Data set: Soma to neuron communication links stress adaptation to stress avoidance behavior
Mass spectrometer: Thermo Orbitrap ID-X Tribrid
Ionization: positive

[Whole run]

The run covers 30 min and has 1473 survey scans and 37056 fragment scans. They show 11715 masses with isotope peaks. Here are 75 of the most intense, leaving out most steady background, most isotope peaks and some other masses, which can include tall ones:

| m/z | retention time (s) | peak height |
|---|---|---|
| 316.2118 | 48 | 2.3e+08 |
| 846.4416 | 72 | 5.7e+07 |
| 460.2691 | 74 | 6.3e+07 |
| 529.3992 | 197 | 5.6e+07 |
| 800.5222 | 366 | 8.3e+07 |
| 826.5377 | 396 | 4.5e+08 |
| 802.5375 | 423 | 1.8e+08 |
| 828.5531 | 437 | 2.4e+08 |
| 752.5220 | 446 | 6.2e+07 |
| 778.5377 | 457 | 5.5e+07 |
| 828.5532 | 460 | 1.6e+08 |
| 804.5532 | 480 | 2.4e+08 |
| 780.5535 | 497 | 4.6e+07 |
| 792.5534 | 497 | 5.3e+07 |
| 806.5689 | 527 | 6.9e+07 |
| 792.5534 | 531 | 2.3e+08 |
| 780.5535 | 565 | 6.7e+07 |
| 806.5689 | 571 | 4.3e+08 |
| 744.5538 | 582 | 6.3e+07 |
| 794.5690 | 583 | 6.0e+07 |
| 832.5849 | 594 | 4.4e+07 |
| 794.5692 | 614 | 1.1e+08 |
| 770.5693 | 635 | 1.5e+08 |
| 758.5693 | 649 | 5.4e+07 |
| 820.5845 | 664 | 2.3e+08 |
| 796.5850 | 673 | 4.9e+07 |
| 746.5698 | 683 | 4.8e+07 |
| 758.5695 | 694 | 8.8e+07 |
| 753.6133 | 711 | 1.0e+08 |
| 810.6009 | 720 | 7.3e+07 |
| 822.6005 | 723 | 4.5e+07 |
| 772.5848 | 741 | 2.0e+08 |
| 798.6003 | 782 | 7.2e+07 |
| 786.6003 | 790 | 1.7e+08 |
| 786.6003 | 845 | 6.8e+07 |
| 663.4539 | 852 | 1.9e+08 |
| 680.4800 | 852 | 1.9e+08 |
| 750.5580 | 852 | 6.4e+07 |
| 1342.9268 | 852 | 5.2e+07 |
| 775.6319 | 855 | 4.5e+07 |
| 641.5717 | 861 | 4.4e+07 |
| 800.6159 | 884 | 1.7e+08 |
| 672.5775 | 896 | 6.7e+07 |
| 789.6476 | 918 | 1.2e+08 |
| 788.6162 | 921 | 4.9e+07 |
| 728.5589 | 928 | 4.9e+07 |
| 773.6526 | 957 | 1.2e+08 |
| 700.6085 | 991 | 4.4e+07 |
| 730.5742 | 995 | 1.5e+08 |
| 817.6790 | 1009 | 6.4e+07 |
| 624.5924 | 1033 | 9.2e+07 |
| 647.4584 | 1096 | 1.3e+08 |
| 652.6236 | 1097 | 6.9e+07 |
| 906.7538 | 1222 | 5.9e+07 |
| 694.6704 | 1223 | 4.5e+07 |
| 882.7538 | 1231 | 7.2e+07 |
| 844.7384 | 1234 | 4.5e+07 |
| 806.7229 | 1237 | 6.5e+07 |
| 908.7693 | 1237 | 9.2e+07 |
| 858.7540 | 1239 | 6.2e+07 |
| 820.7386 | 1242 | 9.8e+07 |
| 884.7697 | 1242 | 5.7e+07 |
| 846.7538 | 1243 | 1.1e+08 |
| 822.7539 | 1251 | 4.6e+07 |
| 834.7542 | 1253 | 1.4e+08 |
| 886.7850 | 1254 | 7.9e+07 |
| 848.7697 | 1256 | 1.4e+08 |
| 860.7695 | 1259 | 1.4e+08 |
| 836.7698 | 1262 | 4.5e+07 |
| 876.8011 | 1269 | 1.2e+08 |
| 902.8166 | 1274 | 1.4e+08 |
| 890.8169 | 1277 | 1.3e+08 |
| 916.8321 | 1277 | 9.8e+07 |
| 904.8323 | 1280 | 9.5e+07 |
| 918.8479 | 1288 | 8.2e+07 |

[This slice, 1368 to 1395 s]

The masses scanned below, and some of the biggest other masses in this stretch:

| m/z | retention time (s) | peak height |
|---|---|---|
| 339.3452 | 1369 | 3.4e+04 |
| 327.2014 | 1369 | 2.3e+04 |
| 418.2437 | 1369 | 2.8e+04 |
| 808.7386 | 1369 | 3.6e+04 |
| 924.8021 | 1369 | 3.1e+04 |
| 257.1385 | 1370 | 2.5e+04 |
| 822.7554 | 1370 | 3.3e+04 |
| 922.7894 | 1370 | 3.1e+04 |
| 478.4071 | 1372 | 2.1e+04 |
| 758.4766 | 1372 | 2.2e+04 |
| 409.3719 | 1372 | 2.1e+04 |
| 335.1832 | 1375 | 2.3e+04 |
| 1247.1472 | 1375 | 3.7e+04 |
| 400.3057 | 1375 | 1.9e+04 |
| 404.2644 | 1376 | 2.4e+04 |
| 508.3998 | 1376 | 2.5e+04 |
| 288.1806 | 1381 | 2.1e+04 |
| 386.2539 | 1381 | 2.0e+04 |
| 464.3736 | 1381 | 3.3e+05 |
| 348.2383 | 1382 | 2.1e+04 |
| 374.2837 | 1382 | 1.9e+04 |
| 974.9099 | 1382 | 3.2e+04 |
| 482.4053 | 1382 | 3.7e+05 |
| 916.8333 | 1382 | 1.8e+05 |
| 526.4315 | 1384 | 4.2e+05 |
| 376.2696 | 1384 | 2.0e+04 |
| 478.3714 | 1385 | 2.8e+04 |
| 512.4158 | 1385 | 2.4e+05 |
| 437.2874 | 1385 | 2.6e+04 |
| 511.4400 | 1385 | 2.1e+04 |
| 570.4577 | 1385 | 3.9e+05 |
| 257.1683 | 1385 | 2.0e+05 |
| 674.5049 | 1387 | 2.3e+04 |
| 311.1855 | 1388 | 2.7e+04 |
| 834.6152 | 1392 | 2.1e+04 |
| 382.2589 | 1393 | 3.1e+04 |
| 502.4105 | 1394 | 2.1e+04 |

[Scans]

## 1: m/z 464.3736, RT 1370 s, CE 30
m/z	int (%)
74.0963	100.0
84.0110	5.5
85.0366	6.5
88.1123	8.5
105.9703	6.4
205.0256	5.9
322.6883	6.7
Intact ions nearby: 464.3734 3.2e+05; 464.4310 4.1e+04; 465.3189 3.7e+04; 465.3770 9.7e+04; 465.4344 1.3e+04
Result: Ion formula probably C28H50NO4+.

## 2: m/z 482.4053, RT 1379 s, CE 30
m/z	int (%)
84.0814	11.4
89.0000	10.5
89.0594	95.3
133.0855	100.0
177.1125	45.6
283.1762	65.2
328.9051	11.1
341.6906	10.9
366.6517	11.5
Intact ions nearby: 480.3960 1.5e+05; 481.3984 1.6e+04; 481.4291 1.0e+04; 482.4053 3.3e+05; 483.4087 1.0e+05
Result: Ion C25H56NO7+, likely [M+NH4]+ of C25H52O7; structure open. Likely class: Organooxygen compounds.
Candidates for C25H52O7 [M+NH4]+, with the chance of each:
CCCCCCCCCCCCCOCCOCCOCCOCCOCCOCCO (0.28)
CCCCCCCCCCCC(C)OCCOCCOCCOCCOCCOCCO (in silico) (0.06)
not listed (0.66)

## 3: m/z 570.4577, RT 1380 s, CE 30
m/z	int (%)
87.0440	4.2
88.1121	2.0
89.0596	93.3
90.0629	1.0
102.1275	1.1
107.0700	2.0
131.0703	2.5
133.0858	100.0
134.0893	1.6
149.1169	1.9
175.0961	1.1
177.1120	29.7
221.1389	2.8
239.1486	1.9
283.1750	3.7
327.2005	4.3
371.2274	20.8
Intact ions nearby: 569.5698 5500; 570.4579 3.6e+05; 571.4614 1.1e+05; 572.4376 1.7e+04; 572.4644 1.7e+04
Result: Ion C29H64NO9+, likely [M+NH4]+ of C29H60O9; structure open. Likely class: Organooxygen compounds.
Candidates for C29H60O9 [M+NH4]+, with the chance of each:
CCCCCCCCCCCC(C)OCCOCCOCCOCCOCCOCCOCCOCCO (0.26)
CCCCCCCCCCCCCOCCOCCOCCOCCOCCOCCOCCOCCO (0.14)
CCCCCCCCCCC(CC)OCCOCCOCCOCCOCCOCCOCCOCCO (in silico) (0.04)
CCCCCCC(CCCCCC)OCCOCCOCCOCCOCCOCCOCCOCCO (in silico) (0.03)
not listed (0.53)

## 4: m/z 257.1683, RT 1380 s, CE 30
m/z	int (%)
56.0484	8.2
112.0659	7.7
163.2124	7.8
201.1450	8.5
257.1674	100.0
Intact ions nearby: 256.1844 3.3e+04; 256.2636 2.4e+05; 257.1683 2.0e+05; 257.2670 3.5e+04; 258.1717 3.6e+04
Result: Ion formula probably C13H25N2OS+. This scan alone may not settle the call.

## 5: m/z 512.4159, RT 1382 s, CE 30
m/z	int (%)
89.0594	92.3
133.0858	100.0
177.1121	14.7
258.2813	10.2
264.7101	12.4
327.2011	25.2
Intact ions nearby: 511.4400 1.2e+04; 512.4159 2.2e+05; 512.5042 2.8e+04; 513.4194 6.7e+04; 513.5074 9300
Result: Ion C26H58NO8+, likely [M+NH4]+ of C26H54O8; structure open. Likely class: Organooxygen compounds.

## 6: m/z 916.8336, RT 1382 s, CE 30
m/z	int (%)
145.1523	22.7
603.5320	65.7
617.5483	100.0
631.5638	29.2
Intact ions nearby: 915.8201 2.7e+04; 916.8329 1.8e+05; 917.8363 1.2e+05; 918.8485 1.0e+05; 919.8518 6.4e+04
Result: Ion formula probably C58H110NO6+.

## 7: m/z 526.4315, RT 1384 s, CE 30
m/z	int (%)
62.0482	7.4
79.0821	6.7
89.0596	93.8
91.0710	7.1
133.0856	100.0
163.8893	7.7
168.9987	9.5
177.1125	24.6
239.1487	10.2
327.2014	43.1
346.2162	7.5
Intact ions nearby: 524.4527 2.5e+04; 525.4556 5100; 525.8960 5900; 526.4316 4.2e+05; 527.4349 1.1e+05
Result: Ion C27H60NO8+, likely [M+NH4]+ of C27H56O8; structure open. Likely class: Organooxygen compounds.
Candidates for C27H56O8 [M+NH4]+, with the chance of each:
CCCCCCCCCCCCCOCCOCCOCCOCCOCCOCCOCCO (0.19)
CCCCCCCCCCCC(C)OCCOCCOCCOCCOCCOCCOCCO (in silico) (0.10)
not listed (0.71)

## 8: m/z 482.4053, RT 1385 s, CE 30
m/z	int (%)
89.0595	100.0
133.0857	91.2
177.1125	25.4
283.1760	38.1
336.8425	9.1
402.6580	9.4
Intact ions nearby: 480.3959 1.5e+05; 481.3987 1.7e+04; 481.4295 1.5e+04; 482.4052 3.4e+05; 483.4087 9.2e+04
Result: Ion C25H56NO7+, likely [M+NH4]+ of C25H52O7; structure open. Likely class: Organooxygen compounds.
Candidates for C25H52O7 [M+NH4]+, with the chance of each:
CCCCCCCCCCCCCOCCOCCOCCOCCOCCOCCO (0.28)
CCCCCCCCCCCC(C)OCCOCCOCCOCCOCCOCCO (in silico) (0.06)
not listed (0.66)

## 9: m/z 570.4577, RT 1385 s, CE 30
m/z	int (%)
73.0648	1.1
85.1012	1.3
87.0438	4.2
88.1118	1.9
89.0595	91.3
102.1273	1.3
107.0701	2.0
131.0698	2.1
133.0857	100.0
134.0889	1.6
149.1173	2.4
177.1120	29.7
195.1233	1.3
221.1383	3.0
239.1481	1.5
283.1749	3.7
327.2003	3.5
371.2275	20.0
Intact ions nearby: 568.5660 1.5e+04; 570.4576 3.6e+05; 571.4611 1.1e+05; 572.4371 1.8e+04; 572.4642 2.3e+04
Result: Ion C29H64NO9+, likely [M+NH4]+ of C29H60O9; structure open. Likely class: Organooxygen compounds.
Candidates for C29H60O9 [M+NH4]+, with the chance of each:
CCCCCCCCCCCC(C)OCCOCCOCCOCCOCCOCCOCCOCCO (0.26)
CCCCCCCCCCCCCOCCOCCOCCOCCOCCOCCOCCOCCO (0.14)
CCCCCCCCCCC(CC)OCCOCCOCCOCCOCCOCCOCCOCCO (in silico) (0.04)
CCCCCCC(CCCCCC)OCCOCCOCCOCCOCCOCCOCCOCCO (in silico) (0.03)
not listed (0.53)

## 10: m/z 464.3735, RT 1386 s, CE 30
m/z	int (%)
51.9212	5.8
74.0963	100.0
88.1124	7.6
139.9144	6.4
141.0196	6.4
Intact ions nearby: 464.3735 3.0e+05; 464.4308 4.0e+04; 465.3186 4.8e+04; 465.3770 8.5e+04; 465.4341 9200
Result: The ion is C28H50NO4+.

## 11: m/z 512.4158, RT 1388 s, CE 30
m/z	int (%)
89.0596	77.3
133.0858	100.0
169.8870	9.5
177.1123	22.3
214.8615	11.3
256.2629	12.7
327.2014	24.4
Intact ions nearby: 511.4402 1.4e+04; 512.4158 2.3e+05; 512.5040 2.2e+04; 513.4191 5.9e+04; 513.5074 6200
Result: Ion C26H58NO8+, likely [M+NH4]+ of C26H54O8; structure open. Likely class: Organooxygen compounds.

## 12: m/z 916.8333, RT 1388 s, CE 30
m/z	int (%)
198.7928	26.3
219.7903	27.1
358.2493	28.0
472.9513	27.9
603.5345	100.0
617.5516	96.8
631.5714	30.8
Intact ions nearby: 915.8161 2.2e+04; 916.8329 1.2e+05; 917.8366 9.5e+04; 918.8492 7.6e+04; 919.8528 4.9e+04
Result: [M+NH4]+ of TG 55:3, C58H106O6 (rule-based lipid annotation). Sum composition; the individual chains are not resolved.

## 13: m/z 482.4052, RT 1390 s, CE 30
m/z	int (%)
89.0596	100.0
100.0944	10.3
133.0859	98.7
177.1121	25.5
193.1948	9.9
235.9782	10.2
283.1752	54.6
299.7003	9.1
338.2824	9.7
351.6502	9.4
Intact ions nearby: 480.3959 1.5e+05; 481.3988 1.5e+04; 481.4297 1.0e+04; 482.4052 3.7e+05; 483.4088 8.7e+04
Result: Ion C25H56NO7+, likely [M+NH4]+ of C25H52O7; structure open. Likely class: Organooxygen compounds.
Candidates for C25H52O7 [M+NH4]+, with the chance of each:
CCCCCCCCCCCCCOCCOCCOCCOCCOCCOCCO (0.28)
CCCCCCCCCCCC(C)OCCOCCOCCOCCOCCOCCO (in silico) (0.06)
not listed (0.66)

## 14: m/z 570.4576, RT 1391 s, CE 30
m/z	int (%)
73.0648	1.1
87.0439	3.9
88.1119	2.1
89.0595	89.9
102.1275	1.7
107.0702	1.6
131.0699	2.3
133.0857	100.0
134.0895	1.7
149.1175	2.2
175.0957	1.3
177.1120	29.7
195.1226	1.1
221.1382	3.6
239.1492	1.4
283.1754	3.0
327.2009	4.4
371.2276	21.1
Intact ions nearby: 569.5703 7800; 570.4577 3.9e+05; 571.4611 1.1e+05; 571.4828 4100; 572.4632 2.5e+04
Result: Ion C29H64NO9+, likely [M+NH4]+ of C29H60O9; structure open. Likely class: Organooxygen compounds.
Candidates for C29H60O9 [M+NH4]+, with the chance of each:
CCCCCCCCCCCC(C)OCCOCCOCCOCCOCCOCCOCCOCCO (0.26)
CCCCCCCCCCCCCOCCOCCOCCOCCOCCOCCOCCOCCO (0.14)
CCCCCCCCCCC(CC)OCCOCCOCCOCCOCCOCCOCCOCCO (in silico) (0.04)
CCCCCCC(CCCCCC)OCCOCCOCCOCCOCCOCCOCCOCCO (in silico) (0.03)
not listed (0.53)

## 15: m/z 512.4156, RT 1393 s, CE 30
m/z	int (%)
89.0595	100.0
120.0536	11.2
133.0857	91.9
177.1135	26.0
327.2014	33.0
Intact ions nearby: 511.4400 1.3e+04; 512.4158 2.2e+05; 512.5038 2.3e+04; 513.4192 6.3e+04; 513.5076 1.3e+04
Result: Ion C26H58NO8+, likely [M+NH4]+ of C26H54O8; structure open. Likely class: Organooxygen compounds.

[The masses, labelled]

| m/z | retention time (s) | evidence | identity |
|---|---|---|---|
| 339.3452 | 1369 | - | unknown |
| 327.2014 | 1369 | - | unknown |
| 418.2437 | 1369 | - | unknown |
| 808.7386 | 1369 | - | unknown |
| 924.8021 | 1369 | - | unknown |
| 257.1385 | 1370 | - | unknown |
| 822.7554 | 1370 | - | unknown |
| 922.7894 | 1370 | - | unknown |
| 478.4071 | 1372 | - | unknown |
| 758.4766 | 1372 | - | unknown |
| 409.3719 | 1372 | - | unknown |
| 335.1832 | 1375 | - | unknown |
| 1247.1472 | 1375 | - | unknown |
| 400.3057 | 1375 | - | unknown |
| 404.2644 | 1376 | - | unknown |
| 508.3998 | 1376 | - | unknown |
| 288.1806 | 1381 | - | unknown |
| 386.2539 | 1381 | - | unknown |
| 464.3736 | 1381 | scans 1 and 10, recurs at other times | tentatively C28H50NO4+ (perhaps background, or a peak's tail) |
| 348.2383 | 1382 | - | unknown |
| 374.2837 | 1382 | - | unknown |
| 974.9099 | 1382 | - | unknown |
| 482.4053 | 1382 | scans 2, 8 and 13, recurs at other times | probably C25H52O7 [M+NH4]+ (perhaps background, or a peak's tail) |
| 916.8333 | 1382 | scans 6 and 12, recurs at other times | TG 55:3, C58H106O6 [M+NH4]+ (perhaps background, or a peak's tail) |
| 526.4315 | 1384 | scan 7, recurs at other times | probably C27H56O8 [M+NH4]+ (perhaps background, or a peak's tail) |
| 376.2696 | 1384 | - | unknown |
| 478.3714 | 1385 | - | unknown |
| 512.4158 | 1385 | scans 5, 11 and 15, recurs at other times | probably C26H54O8 [M+NH4]+ (perhaps background, or a peak's tail) |
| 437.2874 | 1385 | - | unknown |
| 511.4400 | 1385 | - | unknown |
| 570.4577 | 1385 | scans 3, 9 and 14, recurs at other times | probably C29H60O9 [M+NH4]+ (perhaps background, or a peak's tail) |
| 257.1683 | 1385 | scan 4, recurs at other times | tentatively C13H25N2OS+ (perhaps background, or a peak's tail) |
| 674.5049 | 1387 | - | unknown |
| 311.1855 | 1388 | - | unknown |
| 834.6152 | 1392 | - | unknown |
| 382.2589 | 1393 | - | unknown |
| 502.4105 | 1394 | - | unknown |